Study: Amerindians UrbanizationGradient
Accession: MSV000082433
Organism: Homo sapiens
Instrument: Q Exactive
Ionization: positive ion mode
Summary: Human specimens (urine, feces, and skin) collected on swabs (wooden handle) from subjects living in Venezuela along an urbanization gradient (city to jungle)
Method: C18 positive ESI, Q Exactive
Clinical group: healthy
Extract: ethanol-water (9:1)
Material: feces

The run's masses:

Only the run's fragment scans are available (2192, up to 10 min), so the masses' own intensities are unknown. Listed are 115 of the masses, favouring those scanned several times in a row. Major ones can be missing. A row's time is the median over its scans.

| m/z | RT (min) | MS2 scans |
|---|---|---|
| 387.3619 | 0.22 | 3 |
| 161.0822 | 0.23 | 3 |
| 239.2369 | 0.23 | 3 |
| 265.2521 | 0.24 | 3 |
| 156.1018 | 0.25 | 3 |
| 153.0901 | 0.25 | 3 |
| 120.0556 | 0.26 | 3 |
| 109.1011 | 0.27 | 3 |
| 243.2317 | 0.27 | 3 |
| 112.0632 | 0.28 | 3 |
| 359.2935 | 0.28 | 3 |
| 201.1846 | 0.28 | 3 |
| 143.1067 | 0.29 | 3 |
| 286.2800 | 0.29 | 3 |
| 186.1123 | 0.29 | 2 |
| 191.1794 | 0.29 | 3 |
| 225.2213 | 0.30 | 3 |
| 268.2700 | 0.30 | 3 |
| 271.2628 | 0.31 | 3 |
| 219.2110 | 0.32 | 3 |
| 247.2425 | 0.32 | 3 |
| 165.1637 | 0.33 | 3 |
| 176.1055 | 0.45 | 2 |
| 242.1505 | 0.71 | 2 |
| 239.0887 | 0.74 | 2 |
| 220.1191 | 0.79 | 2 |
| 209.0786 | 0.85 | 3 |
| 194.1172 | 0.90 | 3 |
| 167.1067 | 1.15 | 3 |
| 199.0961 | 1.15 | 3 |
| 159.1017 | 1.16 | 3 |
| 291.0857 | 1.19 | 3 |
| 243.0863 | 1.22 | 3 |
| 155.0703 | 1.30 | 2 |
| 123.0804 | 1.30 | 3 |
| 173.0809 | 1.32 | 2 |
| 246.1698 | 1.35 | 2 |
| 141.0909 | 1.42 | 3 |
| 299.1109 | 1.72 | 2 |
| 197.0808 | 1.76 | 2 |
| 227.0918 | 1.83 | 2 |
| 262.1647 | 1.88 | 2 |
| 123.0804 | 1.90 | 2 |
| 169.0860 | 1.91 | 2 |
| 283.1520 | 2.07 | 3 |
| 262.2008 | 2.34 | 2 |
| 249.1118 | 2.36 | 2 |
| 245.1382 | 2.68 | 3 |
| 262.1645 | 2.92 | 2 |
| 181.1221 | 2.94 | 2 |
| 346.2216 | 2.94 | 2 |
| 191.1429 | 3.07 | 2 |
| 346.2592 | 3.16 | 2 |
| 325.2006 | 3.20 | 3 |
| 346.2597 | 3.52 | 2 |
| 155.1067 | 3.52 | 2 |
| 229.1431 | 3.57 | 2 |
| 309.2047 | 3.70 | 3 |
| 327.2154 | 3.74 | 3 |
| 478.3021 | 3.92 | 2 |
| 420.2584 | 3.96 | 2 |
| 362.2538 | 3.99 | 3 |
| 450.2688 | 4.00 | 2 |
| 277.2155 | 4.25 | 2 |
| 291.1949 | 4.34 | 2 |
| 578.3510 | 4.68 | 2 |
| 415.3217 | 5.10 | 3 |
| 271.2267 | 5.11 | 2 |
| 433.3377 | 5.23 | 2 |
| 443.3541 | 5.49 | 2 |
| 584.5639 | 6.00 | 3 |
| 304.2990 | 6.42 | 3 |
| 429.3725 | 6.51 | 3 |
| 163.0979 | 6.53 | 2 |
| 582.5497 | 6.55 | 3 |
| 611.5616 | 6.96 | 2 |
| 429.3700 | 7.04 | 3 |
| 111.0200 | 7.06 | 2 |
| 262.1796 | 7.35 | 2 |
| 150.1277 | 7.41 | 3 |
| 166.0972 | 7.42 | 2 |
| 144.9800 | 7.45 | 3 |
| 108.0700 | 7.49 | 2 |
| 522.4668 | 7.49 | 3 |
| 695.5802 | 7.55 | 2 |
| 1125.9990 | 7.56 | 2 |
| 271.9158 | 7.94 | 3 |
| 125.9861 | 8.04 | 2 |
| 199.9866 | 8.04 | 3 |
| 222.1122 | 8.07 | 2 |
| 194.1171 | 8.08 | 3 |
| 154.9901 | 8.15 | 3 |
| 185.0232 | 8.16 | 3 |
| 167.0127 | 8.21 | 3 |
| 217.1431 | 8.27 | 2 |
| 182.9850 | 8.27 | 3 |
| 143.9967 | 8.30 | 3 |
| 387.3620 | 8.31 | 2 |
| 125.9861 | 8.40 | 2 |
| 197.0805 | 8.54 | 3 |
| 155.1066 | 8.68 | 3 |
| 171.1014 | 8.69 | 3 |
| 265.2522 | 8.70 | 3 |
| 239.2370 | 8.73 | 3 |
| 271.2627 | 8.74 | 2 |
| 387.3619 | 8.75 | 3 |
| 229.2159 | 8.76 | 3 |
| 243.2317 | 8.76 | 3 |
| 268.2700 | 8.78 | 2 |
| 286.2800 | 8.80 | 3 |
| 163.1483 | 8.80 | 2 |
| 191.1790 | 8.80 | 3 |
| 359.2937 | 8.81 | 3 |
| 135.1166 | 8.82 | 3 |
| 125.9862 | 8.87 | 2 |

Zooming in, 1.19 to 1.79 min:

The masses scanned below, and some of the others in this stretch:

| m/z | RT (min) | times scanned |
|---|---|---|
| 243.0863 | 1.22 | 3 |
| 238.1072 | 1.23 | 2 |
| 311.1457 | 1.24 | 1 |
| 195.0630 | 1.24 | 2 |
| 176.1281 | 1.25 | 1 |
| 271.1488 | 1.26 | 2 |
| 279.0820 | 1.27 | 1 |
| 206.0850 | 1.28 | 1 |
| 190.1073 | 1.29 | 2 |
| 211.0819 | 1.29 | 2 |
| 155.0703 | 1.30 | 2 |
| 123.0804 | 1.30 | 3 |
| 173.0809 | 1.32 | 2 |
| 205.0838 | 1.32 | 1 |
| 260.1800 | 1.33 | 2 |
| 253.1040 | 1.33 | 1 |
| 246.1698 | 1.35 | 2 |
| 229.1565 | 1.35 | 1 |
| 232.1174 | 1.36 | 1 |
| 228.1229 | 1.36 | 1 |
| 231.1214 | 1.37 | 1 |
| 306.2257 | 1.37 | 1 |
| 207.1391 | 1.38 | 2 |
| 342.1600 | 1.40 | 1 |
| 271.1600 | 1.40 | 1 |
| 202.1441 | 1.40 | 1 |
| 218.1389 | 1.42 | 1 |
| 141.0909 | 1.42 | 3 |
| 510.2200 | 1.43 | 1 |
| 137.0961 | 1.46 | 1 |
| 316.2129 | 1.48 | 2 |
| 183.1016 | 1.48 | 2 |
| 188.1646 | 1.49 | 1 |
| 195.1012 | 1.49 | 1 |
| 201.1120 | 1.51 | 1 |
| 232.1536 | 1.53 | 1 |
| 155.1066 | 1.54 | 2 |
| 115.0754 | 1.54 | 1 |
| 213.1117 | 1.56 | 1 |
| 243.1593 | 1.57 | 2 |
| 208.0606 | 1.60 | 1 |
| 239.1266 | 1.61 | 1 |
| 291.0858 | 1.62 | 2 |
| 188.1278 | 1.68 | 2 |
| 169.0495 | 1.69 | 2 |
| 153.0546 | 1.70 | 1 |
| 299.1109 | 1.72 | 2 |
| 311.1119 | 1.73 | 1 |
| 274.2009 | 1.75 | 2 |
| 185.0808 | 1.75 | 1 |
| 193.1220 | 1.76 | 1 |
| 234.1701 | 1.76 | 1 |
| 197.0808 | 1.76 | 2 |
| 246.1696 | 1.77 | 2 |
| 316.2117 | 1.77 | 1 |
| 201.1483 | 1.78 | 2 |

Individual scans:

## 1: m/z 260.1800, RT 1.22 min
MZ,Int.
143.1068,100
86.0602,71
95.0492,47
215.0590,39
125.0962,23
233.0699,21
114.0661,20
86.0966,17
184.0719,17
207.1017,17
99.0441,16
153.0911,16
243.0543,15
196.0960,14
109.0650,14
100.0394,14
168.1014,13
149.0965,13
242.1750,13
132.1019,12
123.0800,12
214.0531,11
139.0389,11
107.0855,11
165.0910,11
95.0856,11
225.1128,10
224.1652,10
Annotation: By mass alone: 95.0856 C7H11+, 86.0966 C5H12N+, 86.0602 C4H8NO+. Formula: undetermined. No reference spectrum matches.

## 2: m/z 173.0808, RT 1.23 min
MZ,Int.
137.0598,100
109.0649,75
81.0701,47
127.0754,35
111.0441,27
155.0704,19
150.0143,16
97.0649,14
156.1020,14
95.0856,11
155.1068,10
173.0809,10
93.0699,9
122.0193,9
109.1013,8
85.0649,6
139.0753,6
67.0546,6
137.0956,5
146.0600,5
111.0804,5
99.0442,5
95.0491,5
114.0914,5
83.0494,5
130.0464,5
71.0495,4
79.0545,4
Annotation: Composition C8H13O4+; not identified further.
Assigned peaks:
- m/z 173.0809 C8H13O4+ (precursor)
- m/z 155.0704 C8H11O3+ loss of H2O
- m/z 137.0598 C8H9O2+ loss of 2 H2O
- m/z 127.0754 C7H11O2+ loss of CH2O2
- m/z 111.0804 C7H11O+ loss of CH2O3
- m/z 111.0441 C6H7O2+ loss of C2H6O2
- m/z 109.0649 C7H9O+ loss of CH2O2 + H2O
- m/z 99.0442 C5H7O2+ loss of C3H6O2
- m/z 97.0649 C6H9O+ loss of C2H4O3
- m/z 95.0856 C7H11+ loss of CH2O4
- m/z 95.0491 C6H7O+ loss of C2H6O3
- m/z 93.0699 C7H9+ loss of CH4O4
- m/z 85.0649 C5H9O+ loss of C3H4O3
- m/z 83.0494 C5H7O+ loss of C3H6O3
- m/z 81.0701 C6H9+ loss of C2H4O4
- m/z 79.0545 C6H7+ loss of C2H6O4
- m/z 71.0495 C4H7O+ loss of C4H6O3
- m/z 67.0546 C5H7+ loss of C3H6O4

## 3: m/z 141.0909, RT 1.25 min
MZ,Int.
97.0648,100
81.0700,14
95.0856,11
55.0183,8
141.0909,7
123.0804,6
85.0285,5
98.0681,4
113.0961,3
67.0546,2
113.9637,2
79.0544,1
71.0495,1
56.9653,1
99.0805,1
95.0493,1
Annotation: Composition C8H13O2+; not identified further.
Assigned peaks:
- m/z 141.0909 C8H13O2+ (precursor)
- m/z 123.0804 C8H11O+ loss of H2O
- m/z 97.0648 C6H9O+ loss of C2H4O
- m/z 95.0856 C7H11+ loss of CH2O2
- m/z 85.0285 C4H5O2+ loss of C4H8
- m/z 81.0700 C6H9+ loss of C2H4O2
- m/z 55.0183 C3H3O+ loss of C5H10O

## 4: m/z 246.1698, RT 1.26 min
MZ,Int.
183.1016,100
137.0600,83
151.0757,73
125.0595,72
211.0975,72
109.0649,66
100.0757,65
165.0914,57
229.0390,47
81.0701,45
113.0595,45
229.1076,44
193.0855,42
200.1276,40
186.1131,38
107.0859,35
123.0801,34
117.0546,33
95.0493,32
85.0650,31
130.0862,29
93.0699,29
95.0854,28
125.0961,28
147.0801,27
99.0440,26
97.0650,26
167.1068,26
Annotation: Ion formula probably C12H24NO4+.
Assigned peaks:
- m/z 200.1276 C10H18NO3+ loss of C2H6O
- m/z 186.1131 C9H16NO3+ loss of C3H8O
- m/z 183.1016 C10H15O3+
- m/z 167.1068 C10H15O2+
- m/z 165.0914 C10H13O2+
- m/z 151.0757 C9H11O2+
- m/z 147.0801 C10H11O+
- m/z 125.0595 C7H9O2+
- m/z 123.0801 C8H11O+
- m/z 117.0546 C5H9O3+ loss of C7H15NO
- m/z 113.0595 C6H9O2+ loss of C6H15NO2
- m/z 109.0649 C7H9O+
- m/z 107.0859 C8H11+
- m/z 99.0440 C5H7O2+ loss of C7H17NO2
- m/z 97.0650 C6H9O+ loss of C6H15NO3
- m/z 95.0854 C7H11+ loss of C5H13NO4
- m/z 95.0493 C6H7O+
- m/z 93.0699 C7H9+
- m/z 85.0650 C5H9O+ loss of C7H15NO3
- m/z 81.0701 C6H9+ loss of C6H15NO4

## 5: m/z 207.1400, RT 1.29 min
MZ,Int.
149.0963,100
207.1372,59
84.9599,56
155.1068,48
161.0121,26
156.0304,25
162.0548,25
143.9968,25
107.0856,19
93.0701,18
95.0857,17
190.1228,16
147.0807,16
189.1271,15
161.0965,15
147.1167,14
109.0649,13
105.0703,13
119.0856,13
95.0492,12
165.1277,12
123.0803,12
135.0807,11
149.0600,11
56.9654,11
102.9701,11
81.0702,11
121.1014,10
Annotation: By mass alone: 107.0856 C8H11+, 105.0703 C8H9+, 95.0857 C7H11+, 93.0701 C7H9+, 81.0702 C6H9+. Formula: undetermined. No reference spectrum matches.

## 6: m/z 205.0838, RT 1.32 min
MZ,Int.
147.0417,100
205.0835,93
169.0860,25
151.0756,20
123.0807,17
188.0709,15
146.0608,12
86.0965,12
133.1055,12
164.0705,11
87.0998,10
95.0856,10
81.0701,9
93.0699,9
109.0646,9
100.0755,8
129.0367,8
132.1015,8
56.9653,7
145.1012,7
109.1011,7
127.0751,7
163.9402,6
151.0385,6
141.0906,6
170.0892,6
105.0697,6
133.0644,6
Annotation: By mass alone: 109.1011 C8H13+, 105.0697 C8H9+, 95.0856 C7H11+, 93.0699 C7H9+, 86.0965 C5H12N+, 81.0701 C6H9+. Formula: undetermined. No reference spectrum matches.

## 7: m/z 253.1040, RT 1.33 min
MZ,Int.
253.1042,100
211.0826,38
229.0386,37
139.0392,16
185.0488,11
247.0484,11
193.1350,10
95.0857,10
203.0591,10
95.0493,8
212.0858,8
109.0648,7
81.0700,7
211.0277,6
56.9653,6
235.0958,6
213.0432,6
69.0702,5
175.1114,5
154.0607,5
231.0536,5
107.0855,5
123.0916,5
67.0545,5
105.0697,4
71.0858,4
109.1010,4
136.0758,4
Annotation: Composition C11H18NaO5+; not identified further. A better scan would help confirm this.

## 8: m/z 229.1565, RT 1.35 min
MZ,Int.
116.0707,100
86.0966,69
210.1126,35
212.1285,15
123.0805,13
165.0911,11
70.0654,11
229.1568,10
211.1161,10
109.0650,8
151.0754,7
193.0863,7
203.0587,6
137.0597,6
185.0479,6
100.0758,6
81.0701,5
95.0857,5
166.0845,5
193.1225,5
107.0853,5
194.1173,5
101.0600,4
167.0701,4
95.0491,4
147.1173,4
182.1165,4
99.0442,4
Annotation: By mass alone: 116.0707 C5H10NO2+, 95.0857 C7H11+, 86.0966 C5H12N+, 81.0701 C6H9+, 70.0654 C4H8N+. Commonly read as 86.0966 (leucine or isoleucine immonium), though other structures fit. Formula: undetermined. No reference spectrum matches.

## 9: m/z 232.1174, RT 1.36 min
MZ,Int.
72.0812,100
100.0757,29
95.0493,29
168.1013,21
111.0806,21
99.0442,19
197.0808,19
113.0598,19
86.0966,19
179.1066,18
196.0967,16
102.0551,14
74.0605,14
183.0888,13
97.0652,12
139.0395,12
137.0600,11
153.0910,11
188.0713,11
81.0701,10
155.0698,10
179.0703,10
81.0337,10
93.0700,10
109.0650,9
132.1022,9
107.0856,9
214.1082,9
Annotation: Composition C10H18NO5+; not identified further.
Assigned peaks:
- m/z 214.1082 C10H16NO4+ loss of H2O
- m/z 197.0808 C10H13O4+ loss of H2O + NH3
- m/z 196.0967 C10H14NO3+ loss of 2 H2O
- m/z 183.0888 C9H13NO3+•
- m/z 179.0703 C10H11O3+ loss of 2 H2O + NH3
- m/z 168.1013 C9H14NO2+ loss of CH2O2 + H2O
- m/z 155.0698 C8H11O3+ loss of C2H7NO2
- m/z 153.0910 C9H13O2+ loss of CH5NO3
- m/z 139.0395 C7H7O3+
- m/z 137.0600 C8H9O2+
- m/z 132.1022 C6H14NO2+ loss of C4H4O3
- m/z 113.0598 C6H9O2+ loss of C4H9NO3
- m/z 111.0806 C7H11O+ loss of C3H7NO4
- m/z 109.0650 C7H9O+ loss of C3H9NO4
- m/z 107.0856 C8H11+ loss of C2H7NO5
- m/z 102.0551 C4H8NO2+ loss of C6H10O3
- m/z 100.0757 C5H10NO+ loss of C5H8O4
- m/z 99.0442 C5H7O2+ loss of C5H11NO3
- m/z 97.0652 C6H9O+ loss of C4H9NO4
- m/z 95.0493 C6H7O+ loss of C4H11NO4
- m/z 93.0700 C7H9+ loss of C3H9NO5
- m/z 86.0966 C5H12N+ loss of C5H6O5
- m/z 81.0701 C6H9+ loss of C4H9NO5
- m/z 81.0337 C5H5O+ loss of C5H13NO4
- m/z 74.0605 C3H8NO+ loss of C7H10O4
- m/z 72.0812 C4H10N+ loss of C6H8O5

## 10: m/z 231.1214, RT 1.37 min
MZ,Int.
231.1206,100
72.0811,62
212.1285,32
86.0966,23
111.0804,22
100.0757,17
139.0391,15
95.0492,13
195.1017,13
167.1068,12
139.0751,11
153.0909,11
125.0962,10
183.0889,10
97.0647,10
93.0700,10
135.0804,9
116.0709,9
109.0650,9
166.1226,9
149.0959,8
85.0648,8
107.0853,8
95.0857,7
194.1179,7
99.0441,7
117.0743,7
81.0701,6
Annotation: Mass differences fit 2 H2O to 195.1017, CH2O2 + H2O to 167.1068, C6H10O4 to 85.0648. By mass alone: 107.0853 C8H11+, 95.0857 C7H11+, 93.0700 C7H9+, 86.0966 C5H12N+, 81.0701 C6H9+, 72.0811 C4H10N+. Commonly read as 86.0966 (leucine or isoleucine immonium), though other structures fit. Formula: undetermined. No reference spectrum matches.

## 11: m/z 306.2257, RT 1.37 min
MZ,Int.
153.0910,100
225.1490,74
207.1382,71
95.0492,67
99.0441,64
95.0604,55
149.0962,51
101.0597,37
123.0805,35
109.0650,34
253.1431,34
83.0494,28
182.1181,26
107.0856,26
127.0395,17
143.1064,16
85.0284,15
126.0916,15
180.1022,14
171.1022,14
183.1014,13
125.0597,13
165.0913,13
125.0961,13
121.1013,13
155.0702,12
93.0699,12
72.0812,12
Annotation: Ion formula probably C15H32NO5+. A better scan would help confirm this.
Assigned peaks:
- m/z 225.1490 C13H21O3+
- m/z 207.1382 C13H19O2+
- m/z 165.0913 C10H13O2+
- m/z 155.0702 C8H11O3+
- m/z 153.0910 C9H13O2+
- m/z 149.0962 C10H13O+
- m/z 143.1064 C8H15O2+ loss of C7H17NO3
- m/z 127.0395 C6H7O3+
- m/z 125.0597 C7H9O2+
- m/z 123.0805 C8H11O+
- m/z 109.0650 C7H9O+
- m/z 107.0856 C8H11+
- m/z 101.0597 C5H9O2+
- m/z 99.0441 C5H7O2+
- m/z 95.0492 C6H7O+
- m/z 93.0699 C7H9+
- m/z 85.0284 C4H5O2+
- m/z 83.0494 C5H7O+

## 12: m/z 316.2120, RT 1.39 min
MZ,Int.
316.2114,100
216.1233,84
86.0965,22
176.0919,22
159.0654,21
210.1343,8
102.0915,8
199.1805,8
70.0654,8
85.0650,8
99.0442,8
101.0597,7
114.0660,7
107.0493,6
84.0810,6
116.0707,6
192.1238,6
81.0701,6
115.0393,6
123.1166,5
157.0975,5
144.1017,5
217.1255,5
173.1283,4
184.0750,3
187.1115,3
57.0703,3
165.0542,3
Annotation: [M+H]+ of C16H29NO5; best candidate, uncertain: COC(=O)CCC(=O)OCCN1C(C)(C)CC(O)CC1(C)C.
Ranked candidates for C16H29NO5 [M+H]+:
- COC(=O)CCC(=O)OCCN1C(C)(C)CC(O)CC1(C)C 55%
- C=C(CC(=O)OC)OOCCN1C(C)(C)CC(O)CC1(C)C 4%
- something else 41%
Assigned peaks:
- m/z 316.2114 C16H30NO5+ (precursor)
- m/z 216.1233 C10H18NO4+ loss of C6H12O
- m/z 210.1343 C8H20NO5+ loss of C8H10
- m/z 192.1238 C8H18NO4+ loss of C8H12O
- m/z 187.1115 C13H15O+
- m/z 176.0919 C7H14NO4+ loss of C9H16O
- m/z 159.0654 C7H11O4+ loss of C9H19NO
- m/z 144.1017 C7H14NO2+ loss of C9H16O3
- m/z 123.1166 C9H15+ loss of C7H15NO5
- m/z 116.0707 C5H10NO2+
- m/z 115.0393 C5H7O3+
- m/z 107.0493 C7H7O+
- m/z 102.0915 C5H12NO+
- m/z 101.0597 C5H9O2+
- m/z 99.0442 C5H7O2+
- m/z 86.0965 C5H12N+
- m/z 85.0650 C5H9O+
- m/z 84.0810 C5H10N+
- m/z 81.0701 C6H9+
- m/z 70.0654 C4H8N+

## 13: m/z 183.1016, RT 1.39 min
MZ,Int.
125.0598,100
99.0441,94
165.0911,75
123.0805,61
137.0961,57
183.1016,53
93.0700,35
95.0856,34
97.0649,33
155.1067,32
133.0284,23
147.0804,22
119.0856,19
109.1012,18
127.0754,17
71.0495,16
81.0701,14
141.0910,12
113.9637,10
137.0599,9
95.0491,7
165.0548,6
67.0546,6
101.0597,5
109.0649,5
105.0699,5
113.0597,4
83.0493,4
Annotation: Composition C10H15O3+; not identified further.
Assigned peaks:
- m/z 183.1016 C10H15O3+ (precursor)
- m/z 165.0911 C10H13O2+ loss of H2O
- m/z 155.1067 C9H15O2+ loss of CO
- m/z 147.0804 C10H11O+ loss of 2 H2O
- m/z 141.0910 C8H13O2+ loss of C2H2O
- m/z 137.0961 C9H13O+ loss of CH2O2
- m/z 137.0599 C8H9O2+ loss of C2H6O
- m/z 127.0754 C7H11O2+ loss of C3H4O
- m/z 125.0598 C7H9O2+ loss of C3H6O
- m/z 123.0805 C8H11O+ loss of C2H4O2
- m/z 119.0856 C9H11+ loss of CH2O2 + H2O
- m/z 113.0597 C6H9O2+ loss of C4H6O
- m/z 109.1012 C8H13+ loss of C2H2O3
- m/z 109.0649 C7H9O+ loss of C3H6O2
- m/z 105.0699 C8H9+ loss of C2H6O3
- m/z 101.0597 C5H9O2+ loss of C5H6O
- m/z 99.0441 C5H7O2+ loss of C5H8O
- m/z 97.0649 C6H9O+ loss of C4H6O2
- m/z 95.0856 C7H11+ loss of C3H4O3
- m/z 95.0491 C6H7O+ loss of C4H8O2
- m/z 93.0700 C7H9+ loss of C3H6O3
- m/z 83.0493 C5H7O+ loss of C5H8O2
- m/z 81.0701 C6H9+ loss of C4H6O3
- m/z 71.0495 C4H7O+ loss of C6H8O2
- m/z 67.0546 C5H7+ loss of C5H8O3

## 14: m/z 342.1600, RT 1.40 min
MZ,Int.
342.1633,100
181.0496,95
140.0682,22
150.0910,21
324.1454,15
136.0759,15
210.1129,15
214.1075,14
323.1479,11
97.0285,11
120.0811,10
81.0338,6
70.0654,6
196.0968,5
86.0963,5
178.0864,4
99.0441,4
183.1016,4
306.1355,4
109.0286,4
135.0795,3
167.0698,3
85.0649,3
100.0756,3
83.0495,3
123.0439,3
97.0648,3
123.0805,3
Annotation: By mass alone: 120.0811 C8H10N+, 86.0963 C5H12N+, 81.0338 C5H5O+, 70.0654 C4H8N+. Formula: undetermined. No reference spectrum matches.

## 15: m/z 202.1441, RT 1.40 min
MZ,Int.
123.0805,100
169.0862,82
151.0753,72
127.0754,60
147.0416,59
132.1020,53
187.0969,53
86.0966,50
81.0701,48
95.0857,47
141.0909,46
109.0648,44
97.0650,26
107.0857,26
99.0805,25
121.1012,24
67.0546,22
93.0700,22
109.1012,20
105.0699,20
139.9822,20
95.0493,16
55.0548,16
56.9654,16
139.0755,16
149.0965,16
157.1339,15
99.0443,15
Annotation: Ion formula probably C10H20NO3+.
Assigned peaks:
- m/z 149.0965 C10H13O+ loss of 2 H2O + NH3
- m/z 141.0909 C8H13O2+ loss of C2H7NO
- m/z 139.0755 C8H11O2+
- m/z 132.1020 C6H14NO2+ loss of C4H6O
- m/z 127.0754 C7H11O2+ loss of C3H9NO
- m/z 123.0805 C8H11O+
- m/z 109.1012 C8H13+ loss of C2H7NO3
- m/z 109.0648 C7H9O+
- m/z 107.0857 C8H11+
- m/z 105.0699 C8H9+
- m/z 99.0805 C6H11O+ loss of C4H9NO2
- m/z 99.0443 C5H7O2+ loss of C5H13NO
- m/z 97.0650 C6H9O+ loss of C4H11NO2
- m/z 95.0857 C7H11+ loss of C3H9NO3
- m/z 95.0493 C6H7O+
- m/z 93.0700 C7H9+
- m/z 86.0966 C5H12N+ loss of C5H8O3
- m/z 81.0701 C6H9+ loss of C4H11NO3
- m/z 67.0546 C5H7+ loss of C5H13NO3
- m/z 55.0548 C4H7+ loss of C6H13NO3

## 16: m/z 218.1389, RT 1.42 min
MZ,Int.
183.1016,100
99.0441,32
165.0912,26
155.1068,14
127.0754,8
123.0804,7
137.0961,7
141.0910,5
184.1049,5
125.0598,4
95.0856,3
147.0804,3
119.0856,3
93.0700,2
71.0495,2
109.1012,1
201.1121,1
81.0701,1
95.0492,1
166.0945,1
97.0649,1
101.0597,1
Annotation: Likely formula C10H16O4 ([M+NH4]+, ion C10H20NO4+).
Ranked candidates for C10H16O4 [M+NH4]+:
- 6,9-dioxo-decanoic acid, CC(=O)CCC(=O)CCCCC(=O)O 18%
- something else 82%
Assigned peaks:
- m/z 183.1016 C10H15O3+ loss of H2O + NH3
- m/z 165.0912 C10H13O2+ loss of 2 H2O + NH3
- m/z 155.1068 C9H15O2+ loss of CH5NO2
- m/z 141.0910 C8H13O2+ loss of C2H7NO2
- m/z 137.0961 C9H13O+
- m/z 127.0754 C7H11O2+ loss of C3H9NO2
- m/z 125.0598 C7H9O2+
- m/z 123.0804 C8H11O+
- m/z 99.0441 C5H7O2+ loss of C5H13NO2

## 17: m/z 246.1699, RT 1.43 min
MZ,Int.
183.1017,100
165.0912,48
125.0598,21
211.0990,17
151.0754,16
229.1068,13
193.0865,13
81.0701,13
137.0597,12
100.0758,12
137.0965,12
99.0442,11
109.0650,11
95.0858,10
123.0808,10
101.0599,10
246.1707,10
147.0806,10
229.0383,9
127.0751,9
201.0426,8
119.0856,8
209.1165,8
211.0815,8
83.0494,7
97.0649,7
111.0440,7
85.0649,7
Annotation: Ion formula probably C12H24NO4+.
Assigned peaks:
- m/z 246.1707 C12H24NO4+ (precursor)
- m/z 183.1017 C10H15O3+
- m/z 165.0912 C10H13O2+
- m/z 151.0754 C9H11O2+
- m/z 147.0806 C10H11O+
- m/z 137.0965 C9H13O+
- m/z 127.0751 C7H11O2+ loss of C5H13NO2
- m/z 125.0598 C7H9O2+
- m/z 123.0808 C8H11O+
- m/z 119.0856 C9H11+
- m/z 111.0440 C6H7O2+
- m/z 109.0650 C7H9O+
- m/z 101.0599 C5H9O2+ loss of C7H15NO2
- m/z 99.0442 C5H7O2+ loss of C7H17NO2
- m/z 97.0649 C6H9O+ loss of C6H15NO3
- m/z 95.0858 C7H11+ loss of C5H13NO4
- m/z 85.0649 C5H9O+ loss of C7H15NO3
- m/z 83.0494 C5H7O+ loss of C7H17NO3
- m/z 81.0701 C6H9+ loss of C6H15NO4

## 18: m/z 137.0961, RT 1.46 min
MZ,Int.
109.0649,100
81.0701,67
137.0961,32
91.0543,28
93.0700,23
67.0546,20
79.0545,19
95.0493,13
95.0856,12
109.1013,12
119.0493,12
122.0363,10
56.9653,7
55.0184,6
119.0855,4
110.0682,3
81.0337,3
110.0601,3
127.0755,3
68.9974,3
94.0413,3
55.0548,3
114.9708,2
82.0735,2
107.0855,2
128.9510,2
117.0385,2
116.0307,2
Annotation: Composition C9H13O+; not identified further. May be an in-source fragment.
Assigned peaks:
- m/z 137.0961 C9H13O+ (precursor)
- m/z 119.0855 C9H11+ loss of H2O
- m/z 109.1013 C8H13+ loss of CO
- m/z 109.0649 C7H9O+ loss of C2H4
- m/z 95.0856 C7H11+ loss of C2H2O
- m/z 95.0493 C6H7O+ loss of C3H6
- m/z 93.0700 C7H9+ loss of C2H4O
- m/z 91.0543 C7H7+ loss of C2H6O
- m/z 81.0701 C6H9+ loss of C3H4O
- m/z 79.0545 C6H7+ loss of C3H6O
- m/z 67.0546 C5H7+ loss of C4H6O
- m/z 55.0184 C3H3O+ loss of C6H10

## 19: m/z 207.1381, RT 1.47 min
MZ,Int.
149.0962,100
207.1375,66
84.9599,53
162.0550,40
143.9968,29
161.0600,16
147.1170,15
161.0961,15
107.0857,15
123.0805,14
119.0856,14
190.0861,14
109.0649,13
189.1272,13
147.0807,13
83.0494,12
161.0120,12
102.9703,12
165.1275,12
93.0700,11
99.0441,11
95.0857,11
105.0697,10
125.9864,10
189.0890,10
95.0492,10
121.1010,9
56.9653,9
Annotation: Composition C13H19O2+; not identified further.
Assigned peaks:
- m/z 207.1375 C13H19O2+ (precursor)
- m/z 189.1272 C13H17O+ loss of H2O
- m/z 165.1275 C11H17O+ loss of C2H2O
- m/z 161.0961 C11H13O+ loss of C2H6O
- m/z 149.0962 C10H13O+ loss of C3H6O
- m/z 147.1170 C11H15+ loss of C2H4O2
- m/z 147.0807 C10H11O+ loss of C3H8O
- m/z 123.0805 C8H11O+ loss of C5H8O
- m/z 119.0856 C9H11+ loss of C4H8O2
- m/z 109.0649 C7H9O+ loss of C6H10O
- m/z 107.0857 C8H11+ loss of C5H8O2
- m/z 105.0697 C8H9+ loss of C5H10O2
- m/z 99.0441 C5H7O2+ loss of C8H12
- m/z 95.0857 C7H11+ loss of C6H8O2
- m/z 95.0492 C6H7O+ loss of C7H12O
- m/z 93.0700 C7H9+ loss of C6H10O2
- m/z 83.0494 C5H7O+ loss of C8H12O

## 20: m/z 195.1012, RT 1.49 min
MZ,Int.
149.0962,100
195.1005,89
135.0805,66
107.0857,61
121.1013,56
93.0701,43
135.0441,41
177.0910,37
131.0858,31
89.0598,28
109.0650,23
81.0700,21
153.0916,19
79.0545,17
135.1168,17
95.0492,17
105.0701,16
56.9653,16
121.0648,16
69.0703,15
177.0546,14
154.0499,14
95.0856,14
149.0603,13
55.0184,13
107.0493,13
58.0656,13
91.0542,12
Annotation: Composition C11H15O3+; not identified further.
Assigned peaks:
- m/z 195.1005 C11H15O3+ (precursor)
- m/z 177.0910 C11H13O2+ loss of H2O
- m/z 153.0916 C9H13O2+ loss of C2H2O
- m/z 149.0962 C10H13O+ loss of CH2O2
- m/z 149.0603 C9H9O2+ loss of C2H6O
- m/z 135.0805 C9H11O+ loss of C2H4O2
- m/z 135.0441 C8H7O2+ loss of C3H8O
- m/z 131.0858 C10H11+ loss of CH2O2 + H2O
- m/z 121.0648 C8H9O+ loss of C3H6O2
- m/z 109.0650 C7H9O+ loss of C4H6O2
- m/z 107.0857 C8H11+ loss of C3H4O3
- m/z 107.0493 C7H7O+ loss of C4H8O2
- m/z 105.0701 C8H9+ loss of C3H6O3
- m/z 95.0856 C7H11+ loss of C4H4O3
- m/z 95.0492 C6H7O+ loss of C5H8O2
- m/z 93.0701 C7H9+ loss of C4H6O3
- m/z 91.0542 C7H7+ loss of C4H8O3
- m/z 81.0700 C6H9+ loss of C5H6O3
- m/z 79.0545 C6H7+ loss of C5H8O3
- m/z 69.0703 C5H9+ loss of C6H6O3
- m/z 55.0184 C3H3O+ loss of C8H12O2

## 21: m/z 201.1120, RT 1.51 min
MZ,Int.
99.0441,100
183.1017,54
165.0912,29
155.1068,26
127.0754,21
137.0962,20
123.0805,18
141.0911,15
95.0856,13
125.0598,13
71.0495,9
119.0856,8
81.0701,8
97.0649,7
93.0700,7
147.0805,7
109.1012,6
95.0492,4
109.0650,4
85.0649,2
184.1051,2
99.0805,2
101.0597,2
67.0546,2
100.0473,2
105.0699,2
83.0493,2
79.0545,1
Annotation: Likely formula C10H16O4 ([M+H]+, ion C10H17O4+).
Ranked candidates for C10H16O4 [M+H]+:
- 6,9-dioxo-decanoic acid, CC(=O)CCC(=O)CCCCC(=O)O 31%
- something else 69%
Assigned peaks:
- m/z 183.1017 C10H15O3+ loss of H2O
- m/z 165.0912 C10H13O2+ loss of 2 H2O
- m/z 155.1068 C9H15O2+ loss of CH2O2
- m/z 147.0805 C10H11O+ loss of 3 H2O
- m/z 141.0911 C8H13O2+ loss of C2H4O2
- m/z 137.0962 C9H13O+ loss of CH2O2 + H2O
- m/z 127.0754 C7H11O2+ loss of C3H6O2
- m/z 125.0598 C7H9O2+ loss of C3H8O2
- m/z 123.0805 C8H11O+ loss of C2H6O3
- m/z 119.0856 C9H11+
- m/z 109.1012 C8H13+ loss of C2H4O4
- m/z 99.0441 C5H7O2+ loss of C5H10O2
- m/z 97.0649 C6H9O+ loss of C4H8O3
- m/z 95.0856 C7H11+ loss of C3H6O4
- m/z 93.0700 C7H9+ loss of C3H8O4
- m/z 81.0701 C6H9+ loss of C4H8O4
- m/z 71.0495 C4H7O+ loss of C6H10O3

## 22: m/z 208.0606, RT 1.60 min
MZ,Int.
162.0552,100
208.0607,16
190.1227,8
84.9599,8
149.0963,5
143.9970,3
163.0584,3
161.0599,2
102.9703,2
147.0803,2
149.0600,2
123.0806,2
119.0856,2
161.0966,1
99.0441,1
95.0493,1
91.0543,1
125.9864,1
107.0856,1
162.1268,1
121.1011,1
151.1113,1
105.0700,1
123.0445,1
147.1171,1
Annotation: Likely formula C10H9NO4 ([M+H]+, ion C10H10NO4+).
Assigned peaks:
- m/z 208.0607 C10H10NO4+ (precursor)
- m/z 162.0552 C9H8NO2+ loss of CH2O2

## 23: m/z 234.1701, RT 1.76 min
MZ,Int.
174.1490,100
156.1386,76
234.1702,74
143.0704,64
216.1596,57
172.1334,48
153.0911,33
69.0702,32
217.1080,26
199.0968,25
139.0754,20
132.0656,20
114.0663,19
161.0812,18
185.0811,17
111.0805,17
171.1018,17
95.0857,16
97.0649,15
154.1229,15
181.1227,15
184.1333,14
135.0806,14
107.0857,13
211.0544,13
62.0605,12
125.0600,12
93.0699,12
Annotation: Ion formula probably C11H24NO4+.
Assigned peaks:
- m/z 234.1702 C11H24NO4+ (precursor)
- m/z 216.1596 C11H22NO3+ loss of H2O
- m/z 184.1333 C10H18NO2+
- m/z 181.1227 C11H17O2+ loss of 2 H2O + NH3
- m/z 174.1490 C9H20NO2+ loss of C2H4O2
- m/z 172.1334 C9H18NO2+ loss of C2H6O2
- m/z 171.1018 C9H15O3+
- m/z 161.0812 C7H13O4+ loss of C4H11N
- m/z 156.1386 C9H18NO+ loss of C2H6O3
- m/z 154.1229 C9H16NO+
- m/z 153.0911 C9H13O2+
- m/z 139.0754 C8H11O2+
- m/z 135.0806 C9H11O+
- m/z 132.0656 C5H10NO3+ loss of C6H14O
- m/z 125.0600 C7H9O2+
- m/z 111.0805 C7H11O+
- m/z 107.0857 C8H11+
- m/z 97.0649 C6H9O+
- m/z 95.0857 C7H11+
- m/z 93.0699 C7H9+
- m/z 69.0702 C5H9+ loss of C6H15NO4
- m/z 62.0605 C2H8NO+ loss of C9H16O3

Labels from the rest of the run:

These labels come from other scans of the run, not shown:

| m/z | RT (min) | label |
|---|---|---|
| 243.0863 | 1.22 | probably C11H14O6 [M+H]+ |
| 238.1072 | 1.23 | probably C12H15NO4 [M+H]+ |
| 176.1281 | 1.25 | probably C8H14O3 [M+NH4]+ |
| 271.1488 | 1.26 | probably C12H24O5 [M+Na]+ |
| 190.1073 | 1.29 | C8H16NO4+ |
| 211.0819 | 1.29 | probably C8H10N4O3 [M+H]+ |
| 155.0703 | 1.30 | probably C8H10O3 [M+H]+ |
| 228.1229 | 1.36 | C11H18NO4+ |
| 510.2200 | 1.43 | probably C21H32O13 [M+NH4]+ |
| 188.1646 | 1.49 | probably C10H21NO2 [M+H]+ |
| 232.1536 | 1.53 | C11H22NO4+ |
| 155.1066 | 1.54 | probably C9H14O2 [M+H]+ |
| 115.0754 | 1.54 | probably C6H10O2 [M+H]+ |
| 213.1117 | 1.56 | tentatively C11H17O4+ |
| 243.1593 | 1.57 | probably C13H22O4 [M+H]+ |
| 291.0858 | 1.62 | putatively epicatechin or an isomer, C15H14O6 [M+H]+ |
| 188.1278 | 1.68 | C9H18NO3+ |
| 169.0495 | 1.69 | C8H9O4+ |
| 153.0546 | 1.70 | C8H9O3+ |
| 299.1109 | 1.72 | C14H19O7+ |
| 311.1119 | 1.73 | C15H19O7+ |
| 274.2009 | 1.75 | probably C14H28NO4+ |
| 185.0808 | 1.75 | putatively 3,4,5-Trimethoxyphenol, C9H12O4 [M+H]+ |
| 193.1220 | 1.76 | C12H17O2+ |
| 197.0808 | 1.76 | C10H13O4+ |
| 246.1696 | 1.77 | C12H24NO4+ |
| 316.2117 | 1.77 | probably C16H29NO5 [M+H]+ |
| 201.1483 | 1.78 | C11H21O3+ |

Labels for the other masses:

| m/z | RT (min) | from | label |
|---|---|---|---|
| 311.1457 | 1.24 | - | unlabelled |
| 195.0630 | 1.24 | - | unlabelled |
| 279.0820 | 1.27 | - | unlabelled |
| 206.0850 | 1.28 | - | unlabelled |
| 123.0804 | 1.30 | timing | probably [M+H-2H2O]+ of the molecule that gives 176.1281 (C8H14O3) |
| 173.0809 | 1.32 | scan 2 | C8H13O4+ |
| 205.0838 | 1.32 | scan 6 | unlabelled |
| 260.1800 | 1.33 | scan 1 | unlabelled |
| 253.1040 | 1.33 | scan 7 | probably C11H18NaO5+ |
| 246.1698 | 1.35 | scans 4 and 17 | tentatively C12H24NO4+ |
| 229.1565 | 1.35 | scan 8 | unlabelled |
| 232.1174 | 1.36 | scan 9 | C10H18NO5+ |
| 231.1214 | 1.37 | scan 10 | unlabelled |
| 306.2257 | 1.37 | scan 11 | tentatively C15H32NO5+ |
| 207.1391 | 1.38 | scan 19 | C13H19O2+ |
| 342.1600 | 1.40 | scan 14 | unlabelled |
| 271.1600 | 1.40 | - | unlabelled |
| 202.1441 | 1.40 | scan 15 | tentatively C10H20NO3+ |
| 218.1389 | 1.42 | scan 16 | probably C10H16O4 [M+NH4]+ |
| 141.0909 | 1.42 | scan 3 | C8H13O2+ |
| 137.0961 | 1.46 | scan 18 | C9H13O+ |
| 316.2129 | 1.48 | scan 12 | tentatively COC(=O)CCC(=O)OCCN1C(C)(C)CC(O)CC1(C)C, C16H29NO5 [M+H]+, usually a lab contaminant |
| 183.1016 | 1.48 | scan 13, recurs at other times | C10H15O3+ (perhaps background, or a peak's tail) |
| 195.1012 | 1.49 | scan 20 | C11H15O3+ |
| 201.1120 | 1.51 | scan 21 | probably C10H16O4 [M+H]+ |
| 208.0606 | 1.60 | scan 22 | probably C10H9NO4 [M+H]+ |
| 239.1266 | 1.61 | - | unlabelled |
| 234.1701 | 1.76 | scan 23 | tentatively C11H24NO4+ |

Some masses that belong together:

- At 1.25 min, 2 masses probably come from one molecule, C8H14O3: 176.1281 [M+NH4]+ and 123.0804 [M+H-2H2O]+.